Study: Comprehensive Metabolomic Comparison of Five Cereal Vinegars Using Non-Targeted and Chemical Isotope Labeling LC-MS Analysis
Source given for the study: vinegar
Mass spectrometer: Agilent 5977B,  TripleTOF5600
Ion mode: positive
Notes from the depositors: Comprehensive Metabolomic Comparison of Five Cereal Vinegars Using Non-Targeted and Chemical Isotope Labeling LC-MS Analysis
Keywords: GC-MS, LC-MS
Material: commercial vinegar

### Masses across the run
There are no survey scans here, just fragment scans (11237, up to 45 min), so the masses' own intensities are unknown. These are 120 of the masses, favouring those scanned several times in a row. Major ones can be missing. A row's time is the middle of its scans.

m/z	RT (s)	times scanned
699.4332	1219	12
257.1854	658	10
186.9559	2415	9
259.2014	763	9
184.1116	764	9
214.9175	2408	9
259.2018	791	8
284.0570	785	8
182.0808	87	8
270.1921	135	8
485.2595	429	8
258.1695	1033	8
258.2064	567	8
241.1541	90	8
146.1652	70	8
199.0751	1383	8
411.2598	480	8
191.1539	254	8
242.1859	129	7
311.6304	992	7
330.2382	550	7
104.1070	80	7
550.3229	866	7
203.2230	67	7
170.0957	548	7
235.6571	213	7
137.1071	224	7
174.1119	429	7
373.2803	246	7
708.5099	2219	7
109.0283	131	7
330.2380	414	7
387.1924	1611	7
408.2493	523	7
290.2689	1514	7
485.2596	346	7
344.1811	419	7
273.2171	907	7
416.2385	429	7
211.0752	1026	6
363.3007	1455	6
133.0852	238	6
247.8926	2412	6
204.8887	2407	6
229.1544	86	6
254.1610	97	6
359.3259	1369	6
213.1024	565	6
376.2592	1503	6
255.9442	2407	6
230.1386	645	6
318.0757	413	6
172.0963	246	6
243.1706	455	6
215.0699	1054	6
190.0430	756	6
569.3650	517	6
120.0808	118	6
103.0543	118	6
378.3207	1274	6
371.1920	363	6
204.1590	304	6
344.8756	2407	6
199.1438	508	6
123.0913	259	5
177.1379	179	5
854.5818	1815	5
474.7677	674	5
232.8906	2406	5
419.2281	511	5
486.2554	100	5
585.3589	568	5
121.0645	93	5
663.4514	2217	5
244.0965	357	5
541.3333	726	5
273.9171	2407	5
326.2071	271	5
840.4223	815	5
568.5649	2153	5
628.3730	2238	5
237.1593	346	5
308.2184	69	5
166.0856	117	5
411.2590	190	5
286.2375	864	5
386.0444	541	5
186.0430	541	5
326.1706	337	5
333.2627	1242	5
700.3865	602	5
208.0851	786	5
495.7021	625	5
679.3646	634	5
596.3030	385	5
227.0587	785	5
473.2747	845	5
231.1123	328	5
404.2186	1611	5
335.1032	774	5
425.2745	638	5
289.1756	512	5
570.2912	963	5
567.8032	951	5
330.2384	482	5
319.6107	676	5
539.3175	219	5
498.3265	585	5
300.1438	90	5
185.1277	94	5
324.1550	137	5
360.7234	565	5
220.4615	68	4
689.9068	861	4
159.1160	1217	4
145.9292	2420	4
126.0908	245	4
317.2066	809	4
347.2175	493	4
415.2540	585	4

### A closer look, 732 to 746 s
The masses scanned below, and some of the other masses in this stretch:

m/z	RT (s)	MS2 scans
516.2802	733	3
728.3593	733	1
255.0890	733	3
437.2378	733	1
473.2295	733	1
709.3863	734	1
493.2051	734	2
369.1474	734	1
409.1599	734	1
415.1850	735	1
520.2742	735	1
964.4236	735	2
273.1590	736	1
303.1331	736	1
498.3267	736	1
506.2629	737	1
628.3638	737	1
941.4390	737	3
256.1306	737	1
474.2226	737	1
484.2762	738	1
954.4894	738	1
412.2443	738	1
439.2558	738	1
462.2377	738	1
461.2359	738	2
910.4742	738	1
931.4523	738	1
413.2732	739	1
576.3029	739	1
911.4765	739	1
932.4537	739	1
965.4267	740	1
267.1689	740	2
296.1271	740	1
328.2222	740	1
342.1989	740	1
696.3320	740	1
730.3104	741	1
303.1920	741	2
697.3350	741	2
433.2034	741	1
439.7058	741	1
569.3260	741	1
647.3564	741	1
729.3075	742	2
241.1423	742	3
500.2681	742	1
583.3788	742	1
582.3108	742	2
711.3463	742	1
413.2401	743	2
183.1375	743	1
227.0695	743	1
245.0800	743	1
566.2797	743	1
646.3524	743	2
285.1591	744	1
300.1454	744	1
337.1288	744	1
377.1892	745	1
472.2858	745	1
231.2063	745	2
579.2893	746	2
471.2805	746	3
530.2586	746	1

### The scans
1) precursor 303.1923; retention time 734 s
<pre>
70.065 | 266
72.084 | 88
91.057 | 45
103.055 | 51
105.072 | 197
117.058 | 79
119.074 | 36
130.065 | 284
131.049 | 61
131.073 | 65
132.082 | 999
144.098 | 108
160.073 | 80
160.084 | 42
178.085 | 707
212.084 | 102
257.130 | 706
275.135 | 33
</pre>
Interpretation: Fragments with one fitting formula: 103.055 C8H7+, 70.065 C4H8N+. Commonly read as 70.065 (proline immonium), though other structures fit.

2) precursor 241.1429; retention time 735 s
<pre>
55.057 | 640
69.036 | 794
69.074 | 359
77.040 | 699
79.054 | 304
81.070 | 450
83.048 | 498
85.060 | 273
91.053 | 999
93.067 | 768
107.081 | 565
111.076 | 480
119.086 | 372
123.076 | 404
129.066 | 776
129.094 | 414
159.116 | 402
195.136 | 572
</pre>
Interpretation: C13H21O4+; most likely C13H20O4 as [M+H]+. No structure assigned. Much of the strong signal is not assigned to this ion.

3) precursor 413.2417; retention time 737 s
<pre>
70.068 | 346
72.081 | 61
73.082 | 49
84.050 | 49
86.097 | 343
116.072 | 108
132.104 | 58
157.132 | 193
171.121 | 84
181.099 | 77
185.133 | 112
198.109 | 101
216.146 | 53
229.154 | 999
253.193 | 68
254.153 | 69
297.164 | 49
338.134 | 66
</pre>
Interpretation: Best ion formula, uncertain: C19H33N4O6+. This scan alone may not settle the call.
Peak formulas, by exact mass: 72.081 = C4H10N+; 86.097 = C5H12N+; 116.072 = C5H10NO2+; 185.133 = C14H17+; 198.109 = C5H16N3O5+; 229.154 = C11H21N2O3+ (loss of C8H12N2O3); 253.193 = C14H25N2O2+ (loss of C5H8N2O4); 254.153 = C17H20NO+

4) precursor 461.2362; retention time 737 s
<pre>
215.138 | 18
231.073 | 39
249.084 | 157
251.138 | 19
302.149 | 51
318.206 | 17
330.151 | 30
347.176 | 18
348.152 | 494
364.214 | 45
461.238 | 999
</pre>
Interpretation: C21H34N4NaO6+; most likely C21H34N4O6 as [M+Na]+. No structure assigned.
Ranked candidates for C21H34N4O6 [M+Na]+: CCC(C)C(NC(=O)C(NC(=O)C1CCCN1C(=O)C1CCC(=O)N1)C(C)C)C(=O)O (in silico) (6%); CC(C)CC(NC(=O)C(NC(=O)C1CCCN1C(=O)C1CCC(=O)N1)C(C)C)C(=O)O (in silico) (5%); other (89%)
Peak formulas, by exact mass: 231.073 = C7H11N4O5+; 348.152 = C15H23N3NaO5+ (loss of C6H11NO); 364.214 = C20H30NO5+ (loss of CH4N3NaO); 461.238 = precursor

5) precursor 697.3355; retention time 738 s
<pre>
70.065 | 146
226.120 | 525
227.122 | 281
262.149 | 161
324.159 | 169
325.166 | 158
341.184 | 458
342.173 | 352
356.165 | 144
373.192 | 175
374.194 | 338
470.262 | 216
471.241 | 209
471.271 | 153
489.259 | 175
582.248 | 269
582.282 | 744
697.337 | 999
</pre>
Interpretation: C34H46N7O9+; most likely C34H45N7O9 as [M+H]+. No structure assigned. The selected precursor is its M+1 isotope peak.

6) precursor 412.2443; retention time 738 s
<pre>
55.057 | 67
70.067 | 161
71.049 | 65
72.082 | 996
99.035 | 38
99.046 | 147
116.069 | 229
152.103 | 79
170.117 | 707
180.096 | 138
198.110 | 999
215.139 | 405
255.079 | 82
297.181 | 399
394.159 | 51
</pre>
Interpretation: Ion formula C20H34N3O6+; adduct and structure open. Class: Carboxylic acids and derivatives.
Peak formulas, by exact mass: 71.049 = C4H7O+; 72.082 = C4H10N+; 152.103 = C4H14N3O3+; 170.117 = C9H16NO2+; 198.110 = C5H16N3O5+; 215.139 = C10H19N2O3+ (loss of C10H15NO3); 297.181 = C15H25N2O4+ (loss of C5H9NO2)

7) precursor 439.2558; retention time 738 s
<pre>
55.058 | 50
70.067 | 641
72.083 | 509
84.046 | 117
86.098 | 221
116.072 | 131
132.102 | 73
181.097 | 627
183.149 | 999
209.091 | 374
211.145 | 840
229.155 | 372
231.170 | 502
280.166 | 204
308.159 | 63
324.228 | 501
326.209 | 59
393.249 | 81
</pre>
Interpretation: Elutes with scan 4, and the two masses fit one molecule, C21H34N4O6, as [M+Na]+ there and [M+H]+ here. So this ion is probably C21H35N4O6+.
Peak formulas, by exact mass: 116.072 = C5H10NO2+; 132.102 = C6H14NO2+; 181.097 = C9H13N2O2+; 183.149 = C10H19N2O+; 209.091 = C10H13N2O3+; 211.145 = C11H19N2O2+; 229.155 = C11H21N2O3+; 231.170 = C11H23N2O3+; 280.166 = C14H22N3O3+ (loss of C7H13NO3); 324.228 = C17H30N3O3+ (loss of C4H5NO3); 326.209 = C16H28N3O4+ (loss of C5H7NO2); 393.249 = C20H33N4O4+ (loss of CH2O2)

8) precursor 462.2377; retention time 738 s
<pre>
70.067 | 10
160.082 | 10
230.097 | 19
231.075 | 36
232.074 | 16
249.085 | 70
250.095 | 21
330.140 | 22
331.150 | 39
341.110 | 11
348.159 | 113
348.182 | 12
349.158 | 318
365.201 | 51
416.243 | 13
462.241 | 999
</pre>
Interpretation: Best ion formula, uncertain: C21H34N4NaO6+. The selected precursor is its M+1 isotope peak.

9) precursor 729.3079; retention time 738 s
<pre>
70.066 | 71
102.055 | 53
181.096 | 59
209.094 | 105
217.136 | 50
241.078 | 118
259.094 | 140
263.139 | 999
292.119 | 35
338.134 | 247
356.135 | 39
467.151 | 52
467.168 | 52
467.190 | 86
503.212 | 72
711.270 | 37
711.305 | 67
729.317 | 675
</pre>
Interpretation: Fragments with one fitting formula: 102.055 C4H8NO2+, 70.066 C4H8N+.

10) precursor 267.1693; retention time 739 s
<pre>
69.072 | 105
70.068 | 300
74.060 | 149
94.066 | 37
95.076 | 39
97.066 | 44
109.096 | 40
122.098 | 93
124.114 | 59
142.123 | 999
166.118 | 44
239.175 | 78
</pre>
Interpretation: C14H23N2O3+; most likely C14H22N2O3 as [M+H]+. No structure assigned. This scan alone may not settle the call.
Peak formulas, by exact mass: 74.060 = C3H8NO+ (loss of C11H15NO2); 97.066 = C6H9O+ (loss of C8H14N2O2); 142.123 = C8H16NO+ (loss of C6H7NO2); 239.175 = C13H23N2O2+ (loss of CO)

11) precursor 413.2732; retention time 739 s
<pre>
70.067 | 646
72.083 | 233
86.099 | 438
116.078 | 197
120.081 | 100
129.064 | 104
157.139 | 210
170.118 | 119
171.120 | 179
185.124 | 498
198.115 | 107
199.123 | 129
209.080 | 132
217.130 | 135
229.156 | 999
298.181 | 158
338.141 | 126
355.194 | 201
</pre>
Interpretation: C20H37N4O5+; most likely C20H36N4O5 as [M+H]+. No structure assigned.

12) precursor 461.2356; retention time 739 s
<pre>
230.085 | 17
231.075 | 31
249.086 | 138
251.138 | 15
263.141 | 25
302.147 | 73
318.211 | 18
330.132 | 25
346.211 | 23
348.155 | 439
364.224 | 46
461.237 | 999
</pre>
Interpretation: C21H34N4NaO6+; most likely C21H34N4O6 as [M+Na]+. No structure assigned.
Ranked candidates for C21H34N4O6 [M+Na]+: CCC(C)C(NC(=O)C(NC(=O)C1CCCN1C(=O)C1CCC(=O)N1)C(C)C)C(=O)O (in silico) (6%); CC(C)CC(NC(=O)C(NC(=O)C1CCCN1C(=O)C1CCC(=O)N1)C(C)C)C(=O)O (in silico) (5%); other (89%)
Peak formulas, by exact mass: 231.075 = C10H12N2NaO3+; 302.147 = C14H21N3NaO3+ (loss of C7H13NO3); 364.224 = C19H30N3O4+ (loss of C2H4NNaO2); 461.237 = precursor

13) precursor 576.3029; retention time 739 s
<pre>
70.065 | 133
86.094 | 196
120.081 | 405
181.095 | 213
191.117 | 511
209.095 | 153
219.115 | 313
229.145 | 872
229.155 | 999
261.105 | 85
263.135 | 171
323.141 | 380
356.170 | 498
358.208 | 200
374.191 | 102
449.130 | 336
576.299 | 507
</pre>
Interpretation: Fragments with one fitting formula: 120.081 C8H10N+, 70.065 C4H8N+. Commonly read as 120.081 (phenylalanine immonium), though other structures fit.

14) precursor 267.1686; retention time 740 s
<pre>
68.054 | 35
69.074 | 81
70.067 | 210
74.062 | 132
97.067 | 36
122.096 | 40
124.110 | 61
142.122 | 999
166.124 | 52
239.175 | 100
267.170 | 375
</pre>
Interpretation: Best ion formula, uncertain: C14H23N2O3+. This scan alone may not settle the call.

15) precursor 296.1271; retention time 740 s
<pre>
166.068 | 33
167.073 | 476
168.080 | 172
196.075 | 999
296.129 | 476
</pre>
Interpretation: Best ion formula, uncertain: C18H18NO3+.
Peak formulas, by exact mass: 167.073 = C12H9N+•; 196.075 = C13H10NO+ (loss of C5H8O2); 296.129 = precursor

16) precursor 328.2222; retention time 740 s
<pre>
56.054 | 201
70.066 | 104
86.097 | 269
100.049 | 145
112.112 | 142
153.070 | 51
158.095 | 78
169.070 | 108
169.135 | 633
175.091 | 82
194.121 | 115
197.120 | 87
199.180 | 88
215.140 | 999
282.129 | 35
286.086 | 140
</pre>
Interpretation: C16H30N3O4+; most likely C16H29N3O4 as [M+H]+. No structure assigned.
Ranked candidates for C16H29N3O4 [M+H]+: Ile-Pro-Val, CCC(C)C(N)C(=O)N1CCCC1C(=O)NC(C(=O)O)C(C)C (38%); Leu-Pro-Val, CC(C)CC(N)C(=O)N1CCCC1C(=O)NC(C(=O)O)C(C)C (6%); other (56%)
Peak formulas, by exact mass: 70.066 = C4H8N+; 86.097 = C5H12N+; 112.112 = C7H14N+; 153.070 = C12H9+; 169.135 = C9H17N2O+ (loss of C7H13NO3); 199.180 = C11H23N2O+ (loss of C5H7NO3); 215.140 = C10H19N2O3+ (loss of C6H11NO)

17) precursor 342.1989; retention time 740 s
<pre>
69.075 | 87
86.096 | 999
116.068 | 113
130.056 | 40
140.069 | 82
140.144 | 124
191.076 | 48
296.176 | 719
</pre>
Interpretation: Fragments with one fitting formula: 140.144 C9H18N+, 86.096 C5H12N+. Commonly read as 86.096 (leucine or isoleucine immonium), though other structures fit.

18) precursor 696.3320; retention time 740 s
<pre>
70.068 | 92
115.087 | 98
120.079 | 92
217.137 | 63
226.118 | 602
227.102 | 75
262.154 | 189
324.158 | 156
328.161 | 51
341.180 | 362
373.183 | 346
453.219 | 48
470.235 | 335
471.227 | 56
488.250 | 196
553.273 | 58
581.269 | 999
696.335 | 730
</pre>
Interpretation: C34H46N7O9+; most likely C34H45N7O9 as [M+H]+. No structure assigned. Class: Polypeptides.
Ranked candidates for C34H45N7O9 [M+H]+: NC(=O)CCC(NC(=O)C1CCCN1C(=O)C(Cc1ccccc1)NC(=O)C1CCCN1C(=O)C1CCC(=O)N1)C(=O)N1CCCC1C(=O)O (in silico) (18%); other (82%)
Peak formulas, by exact mass: 115.087 = C5H11N2O+; 227.102 = C10H15N2O4+; 453.219 = C29H29N2O3+; 581.269 = C29H37N6O7+ (loss of C5H9NO2); 696.335 = precursor

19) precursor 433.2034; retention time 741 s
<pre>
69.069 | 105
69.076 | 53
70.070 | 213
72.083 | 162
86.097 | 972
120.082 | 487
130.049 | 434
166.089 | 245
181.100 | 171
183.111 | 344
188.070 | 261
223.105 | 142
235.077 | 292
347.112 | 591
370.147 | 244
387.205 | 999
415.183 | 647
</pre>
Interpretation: Fragments with one fitting formula: 120.082 C8H10N+, 86.097 C5H12N+. Commonly read as 120.082 (phenylalanine immonium), 86.097 (leucine or isoleucine immonium), though other structures fit.

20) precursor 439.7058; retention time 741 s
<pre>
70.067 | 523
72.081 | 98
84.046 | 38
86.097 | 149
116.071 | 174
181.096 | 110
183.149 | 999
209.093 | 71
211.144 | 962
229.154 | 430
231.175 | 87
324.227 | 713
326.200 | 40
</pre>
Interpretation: Fragments with one fitting formula: 116.071 C5H10NO2+, 86.097 C5H12N+, 72.081 C4H10N+.

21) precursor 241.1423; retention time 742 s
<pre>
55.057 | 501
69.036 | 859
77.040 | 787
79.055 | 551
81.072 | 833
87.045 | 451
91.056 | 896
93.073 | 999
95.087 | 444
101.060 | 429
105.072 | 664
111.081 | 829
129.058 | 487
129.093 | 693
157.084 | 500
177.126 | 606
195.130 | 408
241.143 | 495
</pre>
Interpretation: Best ion formula, uncertain: C13H21O4+. This scan alone may not settle the call. Much of the strong signal is not assigned to this ion.

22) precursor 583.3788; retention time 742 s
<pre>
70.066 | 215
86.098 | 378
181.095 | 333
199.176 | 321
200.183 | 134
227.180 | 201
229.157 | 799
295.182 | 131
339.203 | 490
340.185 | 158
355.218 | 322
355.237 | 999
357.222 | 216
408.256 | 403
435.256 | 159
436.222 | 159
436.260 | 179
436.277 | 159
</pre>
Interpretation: Best ion formula, uncertain: C28H51N6O7+.
Ranked candidates for C28H50N6O7 [M+H]+: CC(C)CC(N)C(=O)NC(CCC(N)=O)C(=O)NC(CC(C)C)C(=O)N1CCCC1C(=O)NC(CC(C)C)C(=O)O (in silico) (4%); CCC(C)C(NC(=O)C1CCCN1C(=O)C(NC(=O)C(CCC(N)=O)NC(=O)C(N)CC(C)C)C(C)CC)C(=O)O (in silico) (3%); CCC(C)C(N)C(=O)NC(C(=O)NC(CCC(N)=O)C(=O)NC(CC(C)C)C(=O)N1CCCC1C(=O)O)C(C)CC (in silico) (3%); other (90%)
Peak formulas, by exact mass: 70.066 = C4H8N+; 227.180 = C17H23+; 229.157 = C14H19N3+•; 295.182 = C19H23N2O+; 339.203 = C16H27N4O4+; 355.218 = C13H31N4O7+; 355.237 = C19H33NO5+•; 435.256 = C17H35N6O7+ (loss of C11H16); 436.222 = C22H32N2O7+•; 436.260 = C26H34N3O3+; 436.277 = C18H38N5O7+ (loss of C10H13N)

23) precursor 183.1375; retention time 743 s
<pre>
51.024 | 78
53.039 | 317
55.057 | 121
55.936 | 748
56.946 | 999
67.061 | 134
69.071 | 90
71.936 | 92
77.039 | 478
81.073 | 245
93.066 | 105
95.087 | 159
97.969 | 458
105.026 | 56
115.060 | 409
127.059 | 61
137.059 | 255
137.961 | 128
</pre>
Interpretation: C11H19O2+; most likely C11H18O2 as [M+H]+. No structure assigned. Much of the strong signal is not assigned to this ion.

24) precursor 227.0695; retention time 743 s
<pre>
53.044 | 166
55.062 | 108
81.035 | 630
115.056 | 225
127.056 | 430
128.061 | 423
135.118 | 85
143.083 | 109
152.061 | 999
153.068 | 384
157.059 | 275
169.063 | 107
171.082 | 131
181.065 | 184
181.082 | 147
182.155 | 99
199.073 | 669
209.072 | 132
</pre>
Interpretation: Best ion formula, uncertain: C14H11O3+. This scan alone may not settle the call.

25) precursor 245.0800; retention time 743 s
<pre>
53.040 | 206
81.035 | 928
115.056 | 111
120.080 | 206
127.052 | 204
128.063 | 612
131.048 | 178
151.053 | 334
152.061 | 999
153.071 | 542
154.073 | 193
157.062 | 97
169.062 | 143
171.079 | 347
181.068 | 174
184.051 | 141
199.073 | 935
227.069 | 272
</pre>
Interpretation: Fragments with one fitting formula: 81.035 C5H5O+.

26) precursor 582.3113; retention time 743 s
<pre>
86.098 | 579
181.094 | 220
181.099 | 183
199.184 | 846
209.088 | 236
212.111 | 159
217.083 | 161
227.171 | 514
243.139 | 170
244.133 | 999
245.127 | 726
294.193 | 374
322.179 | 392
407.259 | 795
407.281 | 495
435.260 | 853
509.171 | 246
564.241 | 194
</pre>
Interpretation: Unknown.

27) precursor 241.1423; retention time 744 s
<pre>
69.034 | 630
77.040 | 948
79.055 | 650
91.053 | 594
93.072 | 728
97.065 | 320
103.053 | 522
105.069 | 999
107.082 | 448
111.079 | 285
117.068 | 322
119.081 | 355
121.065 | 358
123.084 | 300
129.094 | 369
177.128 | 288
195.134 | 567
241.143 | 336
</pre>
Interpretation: Best ion formula, uncertain: C13H21O4+. This scan alone may not settle the call.

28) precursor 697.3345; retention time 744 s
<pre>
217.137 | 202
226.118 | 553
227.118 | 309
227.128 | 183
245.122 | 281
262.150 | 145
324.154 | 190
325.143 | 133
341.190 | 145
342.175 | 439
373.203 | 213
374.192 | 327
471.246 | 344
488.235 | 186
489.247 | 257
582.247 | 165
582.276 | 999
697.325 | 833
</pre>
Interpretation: C34H46N7O9+; most likely C34H45N7O9 as [M+H]+. No structure assigned. The selected precursor is its M+1 isotope peak.

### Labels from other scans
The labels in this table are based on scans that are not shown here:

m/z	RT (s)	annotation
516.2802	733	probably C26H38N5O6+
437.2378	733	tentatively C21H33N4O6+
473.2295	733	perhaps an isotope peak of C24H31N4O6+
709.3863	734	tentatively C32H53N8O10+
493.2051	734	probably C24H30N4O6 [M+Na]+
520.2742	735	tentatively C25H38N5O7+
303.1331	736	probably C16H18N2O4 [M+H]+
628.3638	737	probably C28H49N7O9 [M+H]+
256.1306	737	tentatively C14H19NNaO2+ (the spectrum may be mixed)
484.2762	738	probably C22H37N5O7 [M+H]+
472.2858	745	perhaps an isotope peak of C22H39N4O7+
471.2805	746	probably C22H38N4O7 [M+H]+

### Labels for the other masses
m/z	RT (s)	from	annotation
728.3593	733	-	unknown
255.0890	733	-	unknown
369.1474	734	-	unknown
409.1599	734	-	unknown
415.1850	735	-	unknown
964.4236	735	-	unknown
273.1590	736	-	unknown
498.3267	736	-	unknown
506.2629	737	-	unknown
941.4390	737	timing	probably [2M+H]+ of the molecule that gives 493.2051 (C24H30N4O6)
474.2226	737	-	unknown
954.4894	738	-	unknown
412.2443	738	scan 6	C20H34N3O6+
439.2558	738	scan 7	probably C21H34N4O6 [M+H]+
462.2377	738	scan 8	perhaps an isotope peak of C21H34N4NaO6+
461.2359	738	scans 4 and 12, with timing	probably [M+Na]+ of the molecule that gives 439.2558 (C21H34N4O6)
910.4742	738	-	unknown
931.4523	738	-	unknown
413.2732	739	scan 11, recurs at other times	probably C20H36N4O5 [M+H]+ (perhaps background, or a peak's tail)
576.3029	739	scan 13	unknown
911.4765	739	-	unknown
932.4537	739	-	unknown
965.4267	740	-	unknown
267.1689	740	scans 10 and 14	probably C14H22N2O3 [M+H]+
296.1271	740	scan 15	tentatively C18H18NO3+
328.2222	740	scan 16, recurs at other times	probably C16H29N3O4 [M+H]+ (perhaps background, or a peak's tail)
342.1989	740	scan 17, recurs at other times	unknown (perhaps background, or a peak's tail)
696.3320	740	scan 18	probably C34H45N7O9 [M+H]+
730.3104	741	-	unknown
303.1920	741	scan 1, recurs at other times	unknown (perhaps background, or a peak's tail)
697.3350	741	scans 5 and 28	perhaps an isotope peak of C34H46N7O9+
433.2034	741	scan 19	unknown
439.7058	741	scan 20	unknown
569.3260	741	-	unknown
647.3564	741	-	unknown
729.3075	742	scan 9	unknown
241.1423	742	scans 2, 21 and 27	probably C13H20O4 [M+H]+ (the spectrum may be mixed)
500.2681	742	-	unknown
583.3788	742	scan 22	tentatively C28H51N6O7+
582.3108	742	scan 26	unknown
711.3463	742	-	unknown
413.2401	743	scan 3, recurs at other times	tentatively C19H33N4O6+ (perhaps background, or a peak's tail)
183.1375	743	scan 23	probably C11H18O2 [M+H]+ (the spectrum may be mixed)
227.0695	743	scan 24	tentatively C14H11O3+
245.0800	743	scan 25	unknown
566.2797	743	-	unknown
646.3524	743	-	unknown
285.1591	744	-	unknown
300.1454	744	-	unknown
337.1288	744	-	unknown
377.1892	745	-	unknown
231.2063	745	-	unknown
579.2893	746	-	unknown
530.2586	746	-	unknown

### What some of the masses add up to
- At 734 s, 2 masses probably come from one molecule, C24H30N4O6: 493.2051 [M+Na]+ and 941.4390 [2M+H]+.
- At 738 s, 2 masses probably come from one molecule, C21H34N4O6: 439.2558 [M+H]+ and 461.2359 [M+Na]+.